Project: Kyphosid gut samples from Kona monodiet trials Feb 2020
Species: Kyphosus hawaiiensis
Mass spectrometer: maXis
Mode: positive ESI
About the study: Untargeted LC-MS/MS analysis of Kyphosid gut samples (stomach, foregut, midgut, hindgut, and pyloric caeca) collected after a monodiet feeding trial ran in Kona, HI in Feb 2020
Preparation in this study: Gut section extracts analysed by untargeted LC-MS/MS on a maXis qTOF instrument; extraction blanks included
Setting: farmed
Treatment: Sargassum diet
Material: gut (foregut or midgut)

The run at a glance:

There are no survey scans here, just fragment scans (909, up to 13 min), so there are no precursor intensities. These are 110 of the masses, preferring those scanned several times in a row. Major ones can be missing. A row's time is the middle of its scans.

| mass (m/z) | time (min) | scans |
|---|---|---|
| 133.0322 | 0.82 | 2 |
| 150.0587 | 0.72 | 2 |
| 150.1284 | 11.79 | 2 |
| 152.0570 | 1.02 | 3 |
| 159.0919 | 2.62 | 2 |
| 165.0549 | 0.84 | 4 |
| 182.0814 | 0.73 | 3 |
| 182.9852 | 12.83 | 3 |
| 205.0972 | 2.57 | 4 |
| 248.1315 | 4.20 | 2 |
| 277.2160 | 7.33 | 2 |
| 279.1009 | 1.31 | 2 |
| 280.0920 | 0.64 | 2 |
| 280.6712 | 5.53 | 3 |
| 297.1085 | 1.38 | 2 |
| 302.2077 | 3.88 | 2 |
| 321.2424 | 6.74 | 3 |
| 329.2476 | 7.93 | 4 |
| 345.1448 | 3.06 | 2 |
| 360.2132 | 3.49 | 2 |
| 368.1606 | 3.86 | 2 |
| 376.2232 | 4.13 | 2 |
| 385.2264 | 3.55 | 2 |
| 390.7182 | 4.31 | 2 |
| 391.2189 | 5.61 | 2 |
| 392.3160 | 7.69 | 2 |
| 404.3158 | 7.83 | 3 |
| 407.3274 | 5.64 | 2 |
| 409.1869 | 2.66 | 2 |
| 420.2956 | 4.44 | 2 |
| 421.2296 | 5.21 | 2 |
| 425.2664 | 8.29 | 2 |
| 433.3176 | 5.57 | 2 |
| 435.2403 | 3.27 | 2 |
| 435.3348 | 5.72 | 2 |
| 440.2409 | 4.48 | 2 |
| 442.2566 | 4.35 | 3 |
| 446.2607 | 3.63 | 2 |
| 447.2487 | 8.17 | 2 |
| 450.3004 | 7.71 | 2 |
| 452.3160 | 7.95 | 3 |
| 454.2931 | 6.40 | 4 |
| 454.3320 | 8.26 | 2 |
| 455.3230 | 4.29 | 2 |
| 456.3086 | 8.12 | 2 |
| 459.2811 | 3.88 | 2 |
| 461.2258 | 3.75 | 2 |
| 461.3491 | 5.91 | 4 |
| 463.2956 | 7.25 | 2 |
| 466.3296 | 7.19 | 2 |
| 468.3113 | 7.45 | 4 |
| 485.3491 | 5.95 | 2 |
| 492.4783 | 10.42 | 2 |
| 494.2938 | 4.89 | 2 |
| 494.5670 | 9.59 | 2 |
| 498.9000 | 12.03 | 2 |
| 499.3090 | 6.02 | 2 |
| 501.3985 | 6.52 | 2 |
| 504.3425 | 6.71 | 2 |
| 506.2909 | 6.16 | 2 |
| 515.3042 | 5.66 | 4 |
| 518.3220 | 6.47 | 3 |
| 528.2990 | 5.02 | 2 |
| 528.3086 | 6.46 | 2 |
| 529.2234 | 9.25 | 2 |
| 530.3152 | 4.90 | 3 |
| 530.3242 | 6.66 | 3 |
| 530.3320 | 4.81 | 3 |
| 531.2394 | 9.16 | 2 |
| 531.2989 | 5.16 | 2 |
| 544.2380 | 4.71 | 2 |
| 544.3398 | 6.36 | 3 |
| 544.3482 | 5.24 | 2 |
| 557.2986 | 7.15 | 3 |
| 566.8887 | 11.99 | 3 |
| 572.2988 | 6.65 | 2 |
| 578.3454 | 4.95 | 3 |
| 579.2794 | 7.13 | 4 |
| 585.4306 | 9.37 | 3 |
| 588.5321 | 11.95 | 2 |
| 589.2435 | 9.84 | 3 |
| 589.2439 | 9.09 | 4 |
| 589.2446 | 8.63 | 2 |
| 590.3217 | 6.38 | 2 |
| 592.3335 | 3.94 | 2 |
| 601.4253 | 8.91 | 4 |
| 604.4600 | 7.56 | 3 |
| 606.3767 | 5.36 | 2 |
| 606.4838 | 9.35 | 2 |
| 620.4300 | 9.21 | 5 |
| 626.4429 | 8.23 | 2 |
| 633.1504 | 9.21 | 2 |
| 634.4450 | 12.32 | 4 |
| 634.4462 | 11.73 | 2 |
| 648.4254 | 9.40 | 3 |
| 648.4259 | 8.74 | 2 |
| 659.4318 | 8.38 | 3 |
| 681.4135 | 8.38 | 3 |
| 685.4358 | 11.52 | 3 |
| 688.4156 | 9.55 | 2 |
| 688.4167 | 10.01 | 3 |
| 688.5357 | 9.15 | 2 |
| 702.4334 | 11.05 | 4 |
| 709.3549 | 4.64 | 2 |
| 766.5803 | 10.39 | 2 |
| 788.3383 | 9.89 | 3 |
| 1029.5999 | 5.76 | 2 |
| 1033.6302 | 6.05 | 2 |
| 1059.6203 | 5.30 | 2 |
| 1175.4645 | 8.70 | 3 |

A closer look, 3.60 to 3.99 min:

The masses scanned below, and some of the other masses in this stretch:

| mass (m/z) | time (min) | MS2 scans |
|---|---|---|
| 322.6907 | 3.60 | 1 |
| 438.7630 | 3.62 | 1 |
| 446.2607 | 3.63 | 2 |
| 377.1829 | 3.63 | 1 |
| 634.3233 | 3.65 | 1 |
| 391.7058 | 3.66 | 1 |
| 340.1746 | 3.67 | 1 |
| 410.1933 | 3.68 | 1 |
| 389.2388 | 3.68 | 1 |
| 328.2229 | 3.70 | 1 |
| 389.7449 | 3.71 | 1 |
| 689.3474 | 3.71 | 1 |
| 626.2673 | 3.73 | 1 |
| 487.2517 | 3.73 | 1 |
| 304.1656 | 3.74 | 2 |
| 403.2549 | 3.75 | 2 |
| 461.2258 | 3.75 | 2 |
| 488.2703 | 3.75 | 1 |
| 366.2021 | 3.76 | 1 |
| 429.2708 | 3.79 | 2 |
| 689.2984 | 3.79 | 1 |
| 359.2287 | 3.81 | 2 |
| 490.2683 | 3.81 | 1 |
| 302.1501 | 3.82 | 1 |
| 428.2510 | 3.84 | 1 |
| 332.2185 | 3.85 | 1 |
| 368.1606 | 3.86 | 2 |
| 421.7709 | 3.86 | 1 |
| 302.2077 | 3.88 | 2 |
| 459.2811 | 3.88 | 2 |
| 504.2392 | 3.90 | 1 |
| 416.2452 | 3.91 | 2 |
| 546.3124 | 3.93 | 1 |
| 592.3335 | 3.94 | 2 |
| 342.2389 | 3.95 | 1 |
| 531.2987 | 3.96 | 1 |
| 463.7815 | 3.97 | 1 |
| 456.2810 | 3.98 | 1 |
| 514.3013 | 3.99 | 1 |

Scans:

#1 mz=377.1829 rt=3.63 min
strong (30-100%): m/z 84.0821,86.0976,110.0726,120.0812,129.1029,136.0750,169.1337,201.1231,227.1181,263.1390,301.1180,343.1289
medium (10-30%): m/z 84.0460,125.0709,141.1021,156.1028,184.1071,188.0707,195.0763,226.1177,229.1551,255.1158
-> Fragments with one fitting formula: 169.1337 C9H17N2O+, 156.1028 C8H14NO2+, 129.1029 C6H13N2O+, 125.0709 C6H9N2O+, 120.0812 C8H10N+. Often a marker: 120.0812 (phenylalanine immonium); isomers are possible.

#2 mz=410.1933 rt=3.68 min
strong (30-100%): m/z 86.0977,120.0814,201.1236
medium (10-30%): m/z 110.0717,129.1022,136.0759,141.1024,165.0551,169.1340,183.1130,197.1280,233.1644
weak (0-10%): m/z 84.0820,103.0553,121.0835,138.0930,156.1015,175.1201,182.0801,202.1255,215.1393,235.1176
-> [M+H]+ of C19H27N3O7; a weak lead is Leu-Asp-Tyr, CC(C)CC(N)C(=O)NC(CC(=O)O)C(=O)NC(Cc1ccc(O)cc1)C(=O)O or something close to it. (p = 0.51) Class: Polypeptides.

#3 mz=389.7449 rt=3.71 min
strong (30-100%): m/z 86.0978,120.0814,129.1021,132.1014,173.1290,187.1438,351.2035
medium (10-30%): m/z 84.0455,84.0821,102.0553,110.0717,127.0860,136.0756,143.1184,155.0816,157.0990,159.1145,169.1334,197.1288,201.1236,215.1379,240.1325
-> Fragments with one fitting formula: 173.1290 C8H17N2O2+, 143.1184 C7H15N2O+, 136.0756 C8H10NO+, 120.0814 C8H10N+, 110.0717 C5H8N3+. Often a marker: 136.0756 (tyrosine immonium), 120.0814 (phenylalanine immonium), 110.0717 (histidine immonium); isomers are possible.

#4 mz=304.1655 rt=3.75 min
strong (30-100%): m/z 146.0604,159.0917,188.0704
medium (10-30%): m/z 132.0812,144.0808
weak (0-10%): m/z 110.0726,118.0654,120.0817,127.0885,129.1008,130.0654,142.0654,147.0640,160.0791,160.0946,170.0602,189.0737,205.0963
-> [M+H]+ of C16H21N3O3; a weak lead is Val-trp, CC(C)C(N)C(=O)NC(Cc1c[nH]c2ccccc12)C(=O)O or something close to it. (p = 0.63) Class: Carboxylic acids and derivatives.

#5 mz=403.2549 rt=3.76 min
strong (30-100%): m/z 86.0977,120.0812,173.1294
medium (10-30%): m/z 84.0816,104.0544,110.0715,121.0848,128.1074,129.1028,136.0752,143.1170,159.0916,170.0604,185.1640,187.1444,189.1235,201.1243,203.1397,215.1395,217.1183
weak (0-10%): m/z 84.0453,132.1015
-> Likely formula C18H34N4O6 ([M+H]+, ion C18H35N4O6+). (p = 0.85)

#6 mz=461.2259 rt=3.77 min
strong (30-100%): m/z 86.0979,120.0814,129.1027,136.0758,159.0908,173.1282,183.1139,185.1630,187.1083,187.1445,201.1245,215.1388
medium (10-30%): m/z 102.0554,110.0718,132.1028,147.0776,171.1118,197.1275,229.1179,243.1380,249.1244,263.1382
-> Likely formula C19H32N4O9 ([M+H]+, ion C19H33N4O9+). This scan alone may not settle the call. (p = 0.73)

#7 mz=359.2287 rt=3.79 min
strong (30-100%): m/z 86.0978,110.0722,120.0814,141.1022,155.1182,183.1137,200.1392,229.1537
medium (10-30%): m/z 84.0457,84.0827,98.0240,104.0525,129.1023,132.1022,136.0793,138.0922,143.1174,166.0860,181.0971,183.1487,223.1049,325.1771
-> [M+H]+ of C16H30N4O5; a weak lead is Asn-Ile-Leu, CCC(C)C(NC(=O)C(N)CC(N)=O)C(=O)NC(CC(C)C)C(=O)O or something close to it. (p = 0.52)

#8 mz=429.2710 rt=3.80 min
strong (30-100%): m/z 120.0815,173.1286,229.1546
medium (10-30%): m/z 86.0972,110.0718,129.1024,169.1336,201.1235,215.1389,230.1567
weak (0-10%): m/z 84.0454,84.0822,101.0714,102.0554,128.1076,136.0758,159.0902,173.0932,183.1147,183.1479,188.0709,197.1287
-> Likely formula C20H36N4O6 ([M+H]+, ion C20H37N4O6+). (p = 0.96).
Candidates for C20H36N4O6 [M+H]+, with the chance of each: CCC(C)C(NC(=O)C1CCCN1C(=O)C(NC(=O)C(N)C(C)O)C(C)C)C(=O)O (in silico): 7%; CC(C)CC(NC(=O)C1CCCN1C(=O)C(NC(=O)C(N)C(C)O)C(C)C)C(=O)O (in silico): 6%; not listed: 87%

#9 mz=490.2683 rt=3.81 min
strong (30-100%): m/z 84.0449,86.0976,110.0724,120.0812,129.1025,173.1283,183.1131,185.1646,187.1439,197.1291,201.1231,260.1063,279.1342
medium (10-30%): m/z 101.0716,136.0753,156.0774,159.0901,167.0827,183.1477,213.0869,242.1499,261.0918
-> Fragments with one fitting formula: 156.0774 C6H10N3O2+, 129.1025 C6H13N2O+, 120.0812 C8H10N+, 101.0716 C4H9N2O+, 84.0449 C4H6NO+. Often a marker: 120.0812 (phenylalanine immonium), 84.0449 (glutamate or glutamine fragment); isomers are possible.

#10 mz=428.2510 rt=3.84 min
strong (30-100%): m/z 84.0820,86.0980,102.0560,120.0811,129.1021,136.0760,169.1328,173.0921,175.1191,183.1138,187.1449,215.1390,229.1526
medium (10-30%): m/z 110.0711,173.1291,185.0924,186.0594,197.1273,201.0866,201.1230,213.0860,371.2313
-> Ion formula probably C19H34N5O6+. This spectrum alone may not be enough to confirm it. (p = 0.59)

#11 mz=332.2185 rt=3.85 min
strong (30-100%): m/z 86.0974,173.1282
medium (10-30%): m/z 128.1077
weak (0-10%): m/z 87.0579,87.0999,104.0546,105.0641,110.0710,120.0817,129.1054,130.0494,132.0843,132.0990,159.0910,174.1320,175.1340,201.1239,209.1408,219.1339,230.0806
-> Likely formula C15H29N3O5 ([M+H]+, ion C15H30N3O5+). (p = 0.95). Class: Carboxylic acids and derivatives.
Candidates for C15H29N3O5 [M+H]+, with the chance of each: Ser-Ile-Ile, CCC(C)C(NC(=O)C(NC(=O)C(N)CO)C(C)CC)C(=O)O: 16%; Ser-Ile-Leu, CCC(C)C(NC(=O)C(N)CO)C(=O)NC(CC(C)C)C(=O)O: 10%; Ser-Leu-Leu, CC(C)CC(NC(=O)C(CC(C)C)NC(=O)C(N)CO)C(=O)O: 4%; Ser-Leu-Ile, CCC(C)C(NC(=O)C(CC(C)C)NC(=O)C(N)CO)C(=O)O: 4%; not listed: 66%

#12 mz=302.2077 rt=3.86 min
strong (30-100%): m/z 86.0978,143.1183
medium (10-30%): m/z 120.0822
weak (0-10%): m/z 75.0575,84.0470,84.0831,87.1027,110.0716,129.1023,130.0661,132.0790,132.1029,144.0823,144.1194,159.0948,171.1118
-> Likely formula C14H27N3O4 ([M+H]+, ion C14H28N3O4+). This scan alone may not settle the call. (p = 0.92).
Candidates for C14H27N3O4 [M+H]+, with the chance of each: Gly-Ile-Ile, CCC(C)C(NC(=O)C(NC(=O)CN)C(C)CC)C(=O)O: 15%; Gly-Leu-Ile, CCC(C)C(NC(=O)C(CC(C)C)NC(=O)CN)C(=O)O: 4%; Gly-Ile-Leu, CCC(C)C(NC(=O)CN)C(=O)NC(CC(C)C)C(=O)O: 4%; not listed: 77%

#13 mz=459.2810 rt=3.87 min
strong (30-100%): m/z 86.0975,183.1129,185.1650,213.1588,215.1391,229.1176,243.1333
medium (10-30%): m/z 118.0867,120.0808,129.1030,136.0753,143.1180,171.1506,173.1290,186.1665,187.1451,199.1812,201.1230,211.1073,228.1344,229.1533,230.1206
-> Likely formula C21H38N4O7 ([M+H]+, ion C21H39N4O7+). (p = 0.95)

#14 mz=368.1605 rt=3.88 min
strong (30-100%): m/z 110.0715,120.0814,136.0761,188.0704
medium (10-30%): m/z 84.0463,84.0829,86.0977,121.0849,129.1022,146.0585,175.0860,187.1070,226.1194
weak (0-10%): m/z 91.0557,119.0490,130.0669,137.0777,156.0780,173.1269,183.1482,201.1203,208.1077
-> [M+H]+ of C20H21N3O4; a weak lead is YW dipeptide, NC(Cc1ccc(O)cc1)C(=O)NC(Cc1c[nH]c2ccccc12)C(=O)O or something close to it. (p = 0.50). Class: Carboxylic acids and derivatives.
Candidates for C20H21N3O4 [M+H]+, with the chance of each: YW dipeptide, NC(Cc1ccc(O)cc1)C(=O)NC(Cc1c[nH]c2ccccc12)C(=O)O: 40%; not listed: 60%

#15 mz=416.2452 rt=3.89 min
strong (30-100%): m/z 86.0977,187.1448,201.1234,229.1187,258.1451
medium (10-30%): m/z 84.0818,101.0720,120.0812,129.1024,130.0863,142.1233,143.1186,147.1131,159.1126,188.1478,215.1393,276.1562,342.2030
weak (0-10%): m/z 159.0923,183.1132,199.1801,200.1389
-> Fragments with one fitting formula: 147.1131 C6H15N2O2+, 143.1186 C7H15N2O+, 142.1233 C8H16NO+, 129.1024 C6H13N2O+, 120.0812 C8H10N+. Often a marker: 120.0812 (phenylalanine immonium); isomers are possible.

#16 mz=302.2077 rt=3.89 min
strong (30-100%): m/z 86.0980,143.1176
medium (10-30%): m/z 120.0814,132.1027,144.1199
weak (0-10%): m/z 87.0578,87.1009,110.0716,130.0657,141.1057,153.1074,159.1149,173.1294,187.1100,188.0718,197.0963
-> Likely formula C14H27N3O4 ([M+H]+, ion C14H28N3O4+). This scan alone may not settle the call. (p = 0.92).
Candidates for C14H27N3O4 [M+H]+, with the chance of each: Gly-Ile-Ile, CCC(C)C(NC(=O)C(NC(=O)CN)C(C)CC)C(=O)O: 15%; Gly-Leu-Ile, CCC(C)C(NC(=O)C(CC(C)C)NC(=O)CN)C(=O)O: 4%; Gly-Ile-Leu, CCC(C)C(NC(=O)CN)C(=O)NC(CC(C)C)C(=O)O: 4%; not listed: 77%

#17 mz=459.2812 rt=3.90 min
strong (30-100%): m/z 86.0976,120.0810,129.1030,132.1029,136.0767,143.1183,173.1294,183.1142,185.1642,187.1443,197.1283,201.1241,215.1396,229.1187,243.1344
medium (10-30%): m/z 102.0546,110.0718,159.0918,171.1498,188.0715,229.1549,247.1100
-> Likely formula C21H38N4O7 ([M+H]+, ion C21H39N4O7+). This scan alone may not settle the call. (p = 0.89)

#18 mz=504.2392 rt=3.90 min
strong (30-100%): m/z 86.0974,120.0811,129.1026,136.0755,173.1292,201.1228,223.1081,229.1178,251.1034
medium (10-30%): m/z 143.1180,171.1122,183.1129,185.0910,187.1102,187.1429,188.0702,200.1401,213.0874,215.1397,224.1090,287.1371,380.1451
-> Fragments with one fitting formula: 173.1292 C8H17N2O2+, 143.1180 C7H15N2O+, 129.1026 C6H13N2O+, 120.0811 C8H10N+. Often a marker: 120.0811 (phenylalanine immonium); isomers are possible.

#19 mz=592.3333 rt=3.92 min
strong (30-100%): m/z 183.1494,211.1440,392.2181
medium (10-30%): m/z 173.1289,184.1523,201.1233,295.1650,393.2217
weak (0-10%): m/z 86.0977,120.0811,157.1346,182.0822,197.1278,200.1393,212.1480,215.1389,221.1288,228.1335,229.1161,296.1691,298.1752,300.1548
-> [M+H]+ of C29H45N5O8; a weak lead is CC(C)CC(N)C(=O)NC(Cc1ccc(O)cc1)C(=O)N1CCCC1C(=O)NC(CC(C)C)C(=O)NC(CO)C(=O)O or something close to it. (p = 0.52) Class: Polypeptides.

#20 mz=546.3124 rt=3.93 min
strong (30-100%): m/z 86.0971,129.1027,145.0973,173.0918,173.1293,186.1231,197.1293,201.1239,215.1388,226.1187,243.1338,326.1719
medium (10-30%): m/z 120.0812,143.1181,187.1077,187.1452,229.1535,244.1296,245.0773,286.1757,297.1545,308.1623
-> Fragments with one fitting formula: 173.1293 C8H17N2O2+, 145.0973 C6H13N2O2+, 143.1181 C7H15N2O+, 129.1027 C6H13N2O+, 86.0971 C5H12N+. Often a marker: 86.0971 (leucine or isoleucine immonium); isomers are possible.

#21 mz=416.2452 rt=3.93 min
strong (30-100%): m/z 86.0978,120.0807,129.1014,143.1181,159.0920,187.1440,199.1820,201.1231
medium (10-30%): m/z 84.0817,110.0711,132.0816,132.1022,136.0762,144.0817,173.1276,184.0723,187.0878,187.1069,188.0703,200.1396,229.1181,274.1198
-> Fragments with one fitting formula: 159.0920 C10H11N2+, 143.1181 C7H15N2O+, 132.1022 C6H14NO2+, 132.0816 C9H10N+, 120.0807 C8H10N+. Often a marker: 159.0920 (tryptophan immonium), 120.0807 (phenylalanine immonium); isomers are possible.

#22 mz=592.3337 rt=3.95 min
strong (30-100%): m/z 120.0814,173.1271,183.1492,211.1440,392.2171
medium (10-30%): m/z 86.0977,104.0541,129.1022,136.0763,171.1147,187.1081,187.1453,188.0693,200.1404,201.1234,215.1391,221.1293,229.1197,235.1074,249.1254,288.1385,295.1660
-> [M+H]+ of C29H45N5O8; a weak lead is CC(C)CC(N)C(=O)NC(Cc1ccc(O)cc1)C(=O)N1CCCC1C(=O)NC(CC(C)C)C(=O)NC(CO)C(=O)O or something close to it. (p = 0.51) Class: Polypeptides.

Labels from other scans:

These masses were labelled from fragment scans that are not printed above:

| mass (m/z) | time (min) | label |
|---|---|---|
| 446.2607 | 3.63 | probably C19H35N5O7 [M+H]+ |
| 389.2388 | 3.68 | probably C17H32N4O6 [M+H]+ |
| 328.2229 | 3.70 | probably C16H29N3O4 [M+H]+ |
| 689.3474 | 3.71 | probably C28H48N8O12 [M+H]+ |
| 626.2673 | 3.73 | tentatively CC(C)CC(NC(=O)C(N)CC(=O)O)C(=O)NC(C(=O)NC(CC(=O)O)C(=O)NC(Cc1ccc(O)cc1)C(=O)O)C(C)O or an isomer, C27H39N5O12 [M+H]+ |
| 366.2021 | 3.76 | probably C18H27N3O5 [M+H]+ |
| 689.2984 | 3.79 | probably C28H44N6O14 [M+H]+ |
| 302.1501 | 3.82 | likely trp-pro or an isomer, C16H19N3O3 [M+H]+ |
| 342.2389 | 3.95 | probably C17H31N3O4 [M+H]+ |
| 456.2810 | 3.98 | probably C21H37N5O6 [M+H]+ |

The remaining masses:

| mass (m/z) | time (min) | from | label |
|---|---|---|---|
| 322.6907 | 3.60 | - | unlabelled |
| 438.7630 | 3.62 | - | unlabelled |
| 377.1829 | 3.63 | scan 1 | unlabelled |
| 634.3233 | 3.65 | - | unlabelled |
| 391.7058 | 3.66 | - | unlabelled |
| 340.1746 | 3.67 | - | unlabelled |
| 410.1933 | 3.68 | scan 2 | tentatively Leu-Asp-Tyr or an isomer, C19H27N3O7 [M+H]+ |
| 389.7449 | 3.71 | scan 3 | unlabelled |
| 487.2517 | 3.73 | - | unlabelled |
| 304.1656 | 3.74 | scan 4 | tentatively Val-trp or an isomer, C16H21N3O3 [M+H]+ |
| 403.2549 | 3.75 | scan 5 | probably C18H34N4O6 [M+H]+ |
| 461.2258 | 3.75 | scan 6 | probably C19H32N4O9 [M+H]+ |
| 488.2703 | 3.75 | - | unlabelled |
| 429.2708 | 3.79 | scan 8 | probably C20H36N4O6 [M+H]+ |
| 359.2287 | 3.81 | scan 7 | tentatively Asn-Ile-Leu or an isomer, C16H30N4O5 [M+H]+ |
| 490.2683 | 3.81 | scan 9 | unlabelled |
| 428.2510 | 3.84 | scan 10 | tentatively C19H34N5O6+ |
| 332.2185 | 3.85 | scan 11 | probably C15H29N3O5 [M+H]+ |
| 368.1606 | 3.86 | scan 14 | tentatively YW dipeptide or an isomer, C20H21N3O4 [M+H]+ |
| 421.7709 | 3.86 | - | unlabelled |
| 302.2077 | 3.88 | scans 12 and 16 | probably C14H27N3O4 [M+H]+ |
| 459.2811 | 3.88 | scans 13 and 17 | probably C21H38N4O7 [M+H]+ |
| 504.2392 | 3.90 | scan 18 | unlabelled |
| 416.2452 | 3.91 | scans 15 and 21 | unlabelled |
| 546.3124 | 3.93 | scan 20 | unlabelled |
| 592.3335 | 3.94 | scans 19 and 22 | tentatively CC(C)CC(N)C(=O)NC(Cc1ccc(O)cc1)C(=O)N1CCCC1C(=O)NC(CC(C)C)C(=O)NC(CO)C(=O)O or an isomer, C29H45N5O8 [M+H]+ |
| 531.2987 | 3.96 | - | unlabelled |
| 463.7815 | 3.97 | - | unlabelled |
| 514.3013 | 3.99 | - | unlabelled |